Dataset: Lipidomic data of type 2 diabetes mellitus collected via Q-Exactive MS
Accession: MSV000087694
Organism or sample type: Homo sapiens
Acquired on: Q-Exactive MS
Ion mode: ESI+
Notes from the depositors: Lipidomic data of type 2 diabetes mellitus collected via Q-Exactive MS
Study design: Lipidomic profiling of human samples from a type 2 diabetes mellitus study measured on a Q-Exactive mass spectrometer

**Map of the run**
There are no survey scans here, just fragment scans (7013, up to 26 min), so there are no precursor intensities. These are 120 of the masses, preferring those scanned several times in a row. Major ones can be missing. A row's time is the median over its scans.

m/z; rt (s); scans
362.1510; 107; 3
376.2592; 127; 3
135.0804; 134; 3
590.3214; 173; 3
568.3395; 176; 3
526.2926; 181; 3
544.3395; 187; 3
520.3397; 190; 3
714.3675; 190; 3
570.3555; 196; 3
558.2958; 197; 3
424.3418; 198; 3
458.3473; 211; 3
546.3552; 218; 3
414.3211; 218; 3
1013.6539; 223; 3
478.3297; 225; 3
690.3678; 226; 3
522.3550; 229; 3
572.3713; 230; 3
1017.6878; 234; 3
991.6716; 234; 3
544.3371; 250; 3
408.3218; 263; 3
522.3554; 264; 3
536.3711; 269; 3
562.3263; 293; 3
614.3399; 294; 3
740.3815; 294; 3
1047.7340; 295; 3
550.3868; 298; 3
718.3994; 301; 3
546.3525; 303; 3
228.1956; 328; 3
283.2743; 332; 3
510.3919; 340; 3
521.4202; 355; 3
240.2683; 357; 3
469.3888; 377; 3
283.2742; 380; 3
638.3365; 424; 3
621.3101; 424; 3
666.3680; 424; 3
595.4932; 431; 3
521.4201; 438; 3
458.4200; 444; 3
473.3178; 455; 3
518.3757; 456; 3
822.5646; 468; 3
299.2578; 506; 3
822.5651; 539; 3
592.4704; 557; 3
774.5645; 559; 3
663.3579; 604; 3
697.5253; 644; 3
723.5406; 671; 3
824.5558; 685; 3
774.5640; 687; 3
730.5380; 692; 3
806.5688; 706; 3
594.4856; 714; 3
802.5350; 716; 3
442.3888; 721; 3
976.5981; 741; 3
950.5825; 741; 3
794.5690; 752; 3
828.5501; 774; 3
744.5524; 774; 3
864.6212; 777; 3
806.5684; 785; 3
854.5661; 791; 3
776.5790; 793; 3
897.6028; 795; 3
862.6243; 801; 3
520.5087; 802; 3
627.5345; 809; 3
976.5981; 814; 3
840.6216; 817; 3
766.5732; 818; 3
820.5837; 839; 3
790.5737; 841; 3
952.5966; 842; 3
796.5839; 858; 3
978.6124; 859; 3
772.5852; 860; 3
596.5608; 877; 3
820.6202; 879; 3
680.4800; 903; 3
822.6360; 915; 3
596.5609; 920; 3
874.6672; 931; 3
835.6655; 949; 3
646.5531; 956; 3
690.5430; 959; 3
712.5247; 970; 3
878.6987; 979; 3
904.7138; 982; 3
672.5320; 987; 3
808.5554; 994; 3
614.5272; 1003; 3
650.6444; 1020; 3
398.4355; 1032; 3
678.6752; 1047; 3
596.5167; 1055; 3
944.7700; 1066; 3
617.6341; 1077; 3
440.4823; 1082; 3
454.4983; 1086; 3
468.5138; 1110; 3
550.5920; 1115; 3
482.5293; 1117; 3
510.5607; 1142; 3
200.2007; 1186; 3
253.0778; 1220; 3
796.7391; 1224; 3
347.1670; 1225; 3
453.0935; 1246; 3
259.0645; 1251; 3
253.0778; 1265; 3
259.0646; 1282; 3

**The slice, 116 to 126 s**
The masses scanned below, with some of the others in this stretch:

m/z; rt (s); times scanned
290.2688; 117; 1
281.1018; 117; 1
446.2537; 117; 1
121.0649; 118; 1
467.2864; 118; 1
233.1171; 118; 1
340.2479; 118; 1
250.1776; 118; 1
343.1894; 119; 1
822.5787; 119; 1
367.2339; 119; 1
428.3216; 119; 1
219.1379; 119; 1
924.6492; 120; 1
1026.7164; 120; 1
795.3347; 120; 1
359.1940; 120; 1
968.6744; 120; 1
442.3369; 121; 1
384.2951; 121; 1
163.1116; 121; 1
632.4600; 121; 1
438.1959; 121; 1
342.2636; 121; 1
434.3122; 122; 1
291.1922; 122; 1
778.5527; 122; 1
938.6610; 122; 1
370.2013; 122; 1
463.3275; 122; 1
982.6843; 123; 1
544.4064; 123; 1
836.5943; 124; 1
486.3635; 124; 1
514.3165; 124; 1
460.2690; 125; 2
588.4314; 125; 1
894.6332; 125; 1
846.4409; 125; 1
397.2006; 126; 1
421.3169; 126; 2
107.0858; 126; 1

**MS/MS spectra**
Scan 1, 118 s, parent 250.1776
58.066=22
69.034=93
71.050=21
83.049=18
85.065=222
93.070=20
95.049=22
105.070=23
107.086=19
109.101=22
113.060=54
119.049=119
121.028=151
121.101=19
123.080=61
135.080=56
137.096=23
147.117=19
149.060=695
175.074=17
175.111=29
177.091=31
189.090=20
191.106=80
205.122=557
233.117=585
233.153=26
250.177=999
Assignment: Ion formula C13H25NNaO2+; adduct and structure open. Another ion of the same compound would help confirm this. Some main peaks are unassigned, so the spectrum may be mixed.

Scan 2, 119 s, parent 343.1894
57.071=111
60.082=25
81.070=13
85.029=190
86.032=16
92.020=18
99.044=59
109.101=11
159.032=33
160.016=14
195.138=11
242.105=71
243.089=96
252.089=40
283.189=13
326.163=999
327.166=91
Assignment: Fragments with one fitting formula: 99.044 C5H7O2+, 85.029 C4H5O2+.

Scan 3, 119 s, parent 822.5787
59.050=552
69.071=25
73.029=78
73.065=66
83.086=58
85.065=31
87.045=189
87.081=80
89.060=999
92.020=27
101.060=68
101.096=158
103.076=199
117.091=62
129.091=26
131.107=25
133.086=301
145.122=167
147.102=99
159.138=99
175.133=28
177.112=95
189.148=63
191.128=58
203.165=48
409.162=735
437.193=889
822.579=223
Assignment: Fragments with one fitting formula: 147.102 C7H15O3+, 145.122 C8H17O2+, 133.086 C6H13O3+, 117.091 C6H13O2+, 103.076 C5H11O2+, 101.096 C6H13O+, 101.060 C5H9O2+, 89.060 C4H9O2+, 87.081 C5H11O+, 87.045 C4H7O2+, 83.086 C6H11+, 73.065 C4H9O+, 73.029 C3H5O2+.

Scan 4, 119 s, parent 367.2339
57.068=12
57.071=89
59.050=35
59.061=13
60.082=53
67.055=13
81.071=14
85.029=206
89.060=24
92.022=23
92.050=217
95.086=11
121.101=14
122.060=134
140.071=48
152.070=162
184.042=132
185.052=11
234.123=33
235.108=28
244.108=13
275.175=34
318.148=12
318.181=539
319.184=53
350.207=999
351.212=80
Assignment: Ion C18H31N4O4+, likely [M+NH4]+ of C18H27N3O4; structure open.

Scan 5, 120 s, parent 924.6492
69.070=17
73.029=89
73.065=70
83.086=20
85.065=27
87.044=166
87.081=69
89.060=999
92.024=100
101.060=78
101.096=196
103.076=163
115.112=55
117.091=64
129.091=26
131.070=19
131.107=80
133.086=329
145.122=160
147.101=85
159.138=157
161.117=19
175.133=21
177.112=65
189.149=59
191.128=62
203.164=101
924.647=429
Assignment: Tentative composition C44H94NO18+.
Peak assignments: 73.029 = C3H5O2+ | 73.065 = C4H9O+ | 87.044 = C4H7O2+ | 87.081 = C5H11O+ | 89.060 = C4H9O2+ | 101.060 = C5H9O2+ | 101.096 = C6H13O+ | 103.076 = C5H11O2+ | 115.112 = C7H15O+ | 117.091 = C6H13O2+ | 131.107 = C7H15O2+ | 133.086 = C6H13O3+ | 145.122 = C8H17O2+ | 147.101 = C7H15O3+ | 159.138 = C9H19O2+ | 177.112 = C8H17O4+ | 189.149 = C10H21O3+ | 191.128 = C9H19O4+ | 203.164 = C11H23O3+ | 924.647 = precursor

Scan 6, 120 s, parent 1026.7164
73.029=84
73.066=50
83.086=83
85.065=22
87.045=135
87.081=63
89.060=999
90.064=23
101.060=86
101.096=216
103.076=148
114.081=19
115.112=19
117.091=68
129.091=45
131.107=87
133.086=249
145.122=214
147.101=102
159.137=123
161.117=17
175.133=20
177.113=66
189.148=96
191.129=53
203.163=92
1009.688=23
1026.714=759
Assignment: Fragments with one fitting formula: 133.086 C6H13O3+, 131.107 C7H15O2+, 117.091 C6H13O2+, 103.076 C5H11O2+, 101.096 C6H13O+, 101.060 C5H9O2+, 89.060 C4H9O2+, 87.081 C5H11O+, 87.045 C4H7O2+, 83.086 C6H11+.

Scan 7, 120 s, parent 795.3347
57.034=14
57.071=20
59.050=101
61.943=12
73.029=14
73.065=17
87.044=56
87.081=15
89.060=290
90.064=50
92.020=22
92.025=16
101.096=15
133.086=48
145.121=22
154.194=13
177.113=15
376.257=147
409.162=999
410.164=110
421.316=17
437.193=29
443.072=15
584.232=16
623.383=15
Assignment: Ion formula C44H52NaO12+; adduct and structure open.

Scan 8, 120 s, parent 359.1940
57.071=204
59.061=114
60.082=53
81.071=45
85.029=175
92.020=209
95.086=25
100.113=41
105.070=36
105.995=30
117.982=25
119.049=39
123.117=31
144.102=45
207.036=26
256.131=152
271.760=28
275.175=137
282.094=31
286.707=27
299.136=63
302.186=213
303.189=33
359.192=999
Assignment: Fragments with one fitting formula: 144.102 C7H14NO2+, 105.070 C8H9+, 100.113 C6H14N+, 95.086 C7H11+, 85.029 C4H5O2+, 81.071 C6H9+, 59.061 C2H7N2+.

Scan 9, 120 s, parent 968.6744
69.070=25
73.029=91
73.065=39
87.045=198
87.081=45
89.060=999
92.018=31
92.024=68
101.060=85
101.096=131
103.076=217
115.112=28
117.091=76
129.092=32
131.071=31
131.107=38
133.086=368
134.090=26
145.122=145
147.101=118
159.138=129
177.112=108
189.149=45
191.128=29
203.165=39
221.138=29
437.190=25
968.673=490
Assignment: Tentative composition C46H98NO19+.
Peak assignments: 73.029 = C3H5O2+ | 87.045 = C4H7O2+ | 87.081 = C5H11O+ | 89.060 = C4H9O2+ | 101.060 = C5H9O2+ | 101.096 = C6H13O+ | 103.076 = C5H11O2+ | 117.091 = C6H13O2+ | 133.086 = C6H13O3+ | 145.122 = C8H17O2+ | 147.101 = C7H15O3+ | 159.138 = C9H19O2+ | 177.112 = C8H17O4+ | 189.149 = C10H21O3+ | 968.673 = precursor

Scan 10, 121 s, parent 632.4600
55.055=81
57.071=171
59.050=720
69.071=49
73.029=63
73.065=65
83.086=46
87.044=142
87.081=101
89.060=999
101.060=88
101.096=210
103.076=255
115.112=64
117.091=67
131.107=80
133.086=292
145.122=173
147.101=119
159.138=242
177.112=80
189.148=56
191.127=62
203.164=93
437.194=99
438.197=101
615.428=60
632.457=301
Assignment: Ion C30H66NO12+, likely [M+NH4]+ of C30H62O12; structure open.
Ranked candidates for C30H62O12 [M+NH4]+: 48% CCCCOCCOCCOCCOCCOCCOCCOCCOCCOCCOCCOCCOCCCC | 52% something else
Peak assignments: 55.055 = C4H7+ | 57.071 = C4H9+ | 59.050 = C3H7O+ | 69.071 = C5H9+ | 73.029 = C3H5O2+ | 73.065 = C4H9O+ | 83.086 = C6H11+ | 87.044 = C4H7O2+ | 87.081 = C5H11O+ | 89.060 = C4H9O2+ | 101.060 = C5H9O2+ | 101.096 = C6H13O+ | 103.076 = C5H11O2+ | 115.112 = C7H15O+ | 117.091 = C6H13O2+ | 131.107 = C7H15O2+ | 133.086 = C6H13O3+ | 145.122 = C8H17O2+ | 147.101 = C7H15O3+ | 159.138 = C9H19O2+ | 177.112 = C8H17O4+ | 203.164 = C11H23O3+ | 632.457 = precursor

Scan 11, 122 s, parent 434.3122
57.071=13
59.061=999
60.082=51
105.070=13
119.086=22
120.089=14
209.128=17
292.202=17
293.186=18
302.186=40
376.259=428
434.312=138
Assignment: Tentative composition C23H40N5O3+. Another ion of the same compound would help confirm this.
Peak assignments: 59.061 = C2H7N2+ | 60.082 = C3H10N+ | 434.312 = precursor

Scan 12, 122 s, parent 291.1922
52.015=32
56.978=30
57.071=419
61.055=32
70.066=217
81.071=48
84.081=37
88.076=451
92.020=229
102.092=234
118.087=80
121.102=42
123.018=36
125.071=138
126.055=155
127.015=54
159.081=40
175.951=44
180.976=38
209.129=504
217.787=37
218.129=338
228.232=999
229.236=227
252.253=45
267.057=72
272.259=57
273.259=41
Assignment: Fragments with one fitting formula: 118.087 C5H12NO2+, 102.092 C5H12NO+, 88.076 C4H10NO+, 70.066 C4H8N+.

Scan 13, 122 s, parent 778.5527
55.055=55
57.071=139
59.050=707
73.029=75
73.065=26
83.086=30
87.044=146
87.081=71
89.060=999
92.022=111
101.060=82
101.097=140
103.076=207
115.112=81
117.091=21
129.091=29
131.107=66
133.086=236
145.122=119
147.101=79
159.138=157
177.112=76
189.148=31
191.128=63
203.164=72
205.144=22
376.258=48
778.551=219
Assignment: Fragments with one fitting formula: 159.138 C9H19O2+, 133.086 C6H13O3+, 131.107 C7H15O2+, 115.112 C7H15O+, 103.076 C5H11O2+, 101.097 C6H13O+, 101.060 C5H9O2+, 89.060 C4H9O2+, 87.081 C5H11O+, 87.044 C4H7O2+, 73.029 C3H5O2+.

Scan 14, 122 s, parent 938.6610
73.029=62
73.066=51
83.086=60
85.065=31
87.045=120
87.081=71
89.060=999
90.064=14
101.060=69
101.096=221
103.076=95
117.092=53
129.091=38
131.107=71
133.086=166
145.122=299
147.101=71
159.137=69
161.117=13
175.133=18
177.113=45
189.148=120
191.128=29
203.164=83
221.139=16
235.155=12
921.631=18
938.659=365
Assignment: Tentative composition C45H96NO18+.
Peak assignments: 73.029 = C3H5O2+ | 73.066 = C4H9O+ | 83.086 = C6H11+ | 87.045 = C4H7O2+ | 87.081 = C5H11O+ | 89.060 = C4H9O2+ | 101.060 = C5H9O2+ | 101.096 = C6H13O+ | 103.076 = C5H11O2+ | 117.092 = C6H13O2+ | 131.107 = C7H15O2+ | 133.086 = C6H13O3+ | 145.122 = C8H17O2+ | 147.101 = C7H15O3+ | 159.137 = C9H19O2+ | 177.113 = C8H17O4+ | 189.148 = C10H21O3+ | 203.164 = C11H23O3+ | 938.659 = precursor

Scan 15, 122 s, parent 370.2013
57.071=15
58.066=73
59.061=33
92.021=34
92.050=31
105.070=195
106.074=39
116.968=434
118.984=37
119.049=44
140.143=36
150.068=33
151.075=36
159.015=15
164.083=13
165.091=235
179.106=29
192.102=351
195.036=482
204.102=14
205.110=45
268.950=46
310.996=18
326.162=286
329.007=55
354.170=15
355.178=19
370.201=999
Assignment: Ion formula C22H28NO4+; adduct and structure open.

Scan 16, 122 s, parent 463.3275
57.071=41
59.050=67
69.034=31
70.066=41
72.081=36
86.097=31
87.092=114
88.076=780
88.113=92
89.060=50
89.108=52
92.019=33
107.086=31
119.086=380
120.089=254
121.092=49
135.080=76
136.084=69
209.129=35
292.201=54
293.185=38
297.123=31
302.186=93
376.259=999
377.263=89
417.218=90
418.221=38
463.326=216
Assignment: Fragments with one fitting formula: 135.080 C9H11O+, 119.086 C9H11+, 89.108 C4H13N2+, 89.060 C4H9O2+, 88.113 C5H14N+, 88.076 C4H10NO+, 87.092 C4H11N2+.

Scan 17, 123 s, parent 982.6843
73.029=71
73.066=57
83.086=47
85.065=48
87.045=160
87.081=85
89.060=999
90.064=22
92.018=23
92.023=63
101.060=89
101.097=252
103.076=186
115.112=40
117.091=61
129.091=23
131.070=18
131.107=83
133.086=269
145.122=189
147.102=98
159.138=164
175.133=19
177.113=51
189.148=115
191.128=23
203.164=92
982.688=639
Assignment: Fragments with one fitting formula: 147.102 C7H15O3+, 133.086 C6H13O3+, 131.107 C7H15O2+, 117.091 C6H13O2+, 103.076 C5H11O2+, 101.097 C6H13O+, 101.060 C5H9O2+, 89.060 C4H9O2+, 87.081 C5H11O+, 87.045 C4H7O2+, 73.066 C4H9O+.

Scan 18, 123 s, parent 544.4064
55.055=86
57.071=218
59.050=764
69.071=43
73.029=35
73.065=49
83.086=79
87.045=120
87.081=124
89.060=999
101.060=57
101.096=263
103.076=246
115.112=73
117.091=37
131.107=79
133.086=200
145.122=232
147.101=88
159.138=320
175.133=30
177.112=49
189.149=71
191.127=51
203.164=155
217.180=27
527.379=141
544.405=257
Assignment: Tentative composition C26H58NO10+. The call may need more than this one scan.
Peak assignments: 55.055 = C4H7+ | 57.071 = C4H9+ | 59.050 = C3H7O+ | 69.071 = C5H9+ | 73.065 = C4H9O+ | 83.086 = C6H11+ | 87.045 = C4H7O2+ | 87.081 = C5H11O+ | 89.060 = C4H9O2+ | 101.060 = C5H9O2+ | 101.096 = C6H13O+ | 103.076 = C5H11O2+ | 115.112 = C7H15O+ | 131.107 = C7H15O2+ | 133.086 = C6H13O3+ | 145.122 = C8H17O2+ | 147.101 = C7H15O3+ | 159.138 = C9H19O2+ | 177.112 = C8H17O4+ | 189.149 = C10H21O3+ | 203.164 = C11H23O3+ | 527.379 = C26H55O10+ loss of NH3 | 544.405 = precursor

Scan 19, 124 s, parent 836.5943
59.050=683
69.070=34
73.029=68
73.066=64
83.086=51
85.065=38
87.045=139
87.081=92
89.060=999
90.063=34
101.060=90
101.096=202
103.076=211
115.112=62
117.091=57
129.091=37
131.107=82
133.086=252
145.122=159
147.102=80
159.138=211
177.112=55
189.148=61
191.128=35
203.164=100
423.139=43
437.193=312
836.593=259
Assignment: Ion C40H86NO16+, likely [M+NH4]+ of C40H82O16; structure open.
Peak assignments: 59.050 = C3H7O+ | 73.029 = C3H5O2+ | 73.066 = C4H9O+ | 83.086 = C6H11+ | 87.045 = C4H7O2+ | 87.081 = C5H11O+ | 89.060 = C4H9O2+ | 101.060 = C5H9O2+ | 101.096 = C6H13O+ | 103.076 = C5H11O2+ | 115.112 = C7H15O+ | 117.091 = C6H13O2+ | 131.107 = C7H15O2+ | 133.086 = C6H13O3+ | 145.122 = C8H17O2+ | 147.102 = C7H15O3+ | 159.138 = C9H19O2+ | 177.112 = C8H17O4+ | 189.148 = C10H21O3+ | 203.164 = C11H23O3+ | 836.593 = precursor

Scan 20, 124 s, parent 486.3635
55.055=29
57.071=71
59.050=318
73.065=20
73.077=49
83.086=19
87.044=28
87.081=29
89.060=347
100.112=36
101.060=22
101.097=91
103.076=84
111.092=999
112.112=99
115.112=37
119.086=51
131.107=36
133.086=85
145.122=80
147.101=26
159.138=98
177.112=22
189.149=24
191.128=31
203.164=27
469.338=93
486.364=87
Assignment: Ion C23H52NO9+, likely [M+NH4]+ of C23H48O9; structure open. Some main peaks are unassigned, so the spectrum may be mixed.

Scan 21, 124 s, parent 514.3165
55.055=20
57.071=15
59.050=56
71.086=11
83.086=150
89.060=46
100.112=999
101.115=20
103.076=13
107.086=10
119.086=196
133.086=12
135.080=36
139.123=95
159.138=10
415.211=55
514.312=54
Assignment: Tentative composition C30H44NO6+.
Peak assignments: 59.050 = C3H7O+ | 83.086 = C6H11+ | 100.112 = C6H14N+ | 119.086 = C9H11+ | 514.312 = precursor

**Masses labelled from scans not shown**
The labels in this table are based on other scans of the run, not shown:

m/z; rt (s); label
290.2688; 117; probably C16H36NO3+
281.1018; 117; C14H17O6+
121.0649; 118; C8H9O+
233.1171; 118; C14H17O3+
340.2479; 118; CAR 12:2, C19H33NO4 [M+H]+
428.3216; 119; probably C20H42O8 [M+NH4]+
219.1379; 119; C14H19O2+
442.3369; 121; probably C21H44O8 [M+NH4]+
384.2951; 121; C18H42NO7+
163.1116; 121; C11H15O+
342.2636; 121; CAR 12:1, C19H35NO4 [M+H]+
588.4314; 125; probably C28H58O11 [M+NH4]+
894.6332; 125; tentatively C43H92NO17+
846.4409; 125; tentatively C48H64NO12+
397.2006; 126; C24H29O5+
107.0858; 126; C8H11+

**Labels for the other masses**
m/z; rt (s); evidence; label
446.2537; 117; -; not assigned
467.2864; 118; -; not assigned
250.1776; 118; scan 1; probably C13H25NNaO2+ (the spectrum may be mixed)
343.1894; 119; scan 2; not assigned
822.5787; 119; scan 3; not assigned
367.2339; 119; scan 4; probably C18H27N3O4 [M+NH4]+
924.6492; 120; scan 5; tentatively C44H94NO18+
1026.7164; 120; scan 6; not assigned
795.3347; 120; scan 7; probably C44H52NaO12+
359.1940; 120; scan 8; not assigned
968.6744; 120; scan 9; tentatively C46H98NO19+
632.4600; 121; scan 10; probably C30H62O12 [M+NH4]+
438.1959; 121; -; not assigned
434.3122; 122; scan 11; tentatively C23H40N5O3+
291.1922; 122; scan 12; not assigned
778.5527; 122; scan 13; not assigned
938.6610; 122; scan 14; tentatively C45H96NO18+
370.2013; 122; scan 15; probably C22H28NO4+
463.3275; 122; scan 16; not assigned
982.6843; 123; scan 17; not assigned
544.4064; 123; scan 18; tentatively C26H58NO10+
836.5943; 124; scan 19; probably C40H82O16 [M+NH4]+
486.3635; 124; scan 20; probably C23H48O9 [M+NH4]+ (the spectrum may be mixed)
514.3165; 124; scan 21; tentatively C30H44NO6+
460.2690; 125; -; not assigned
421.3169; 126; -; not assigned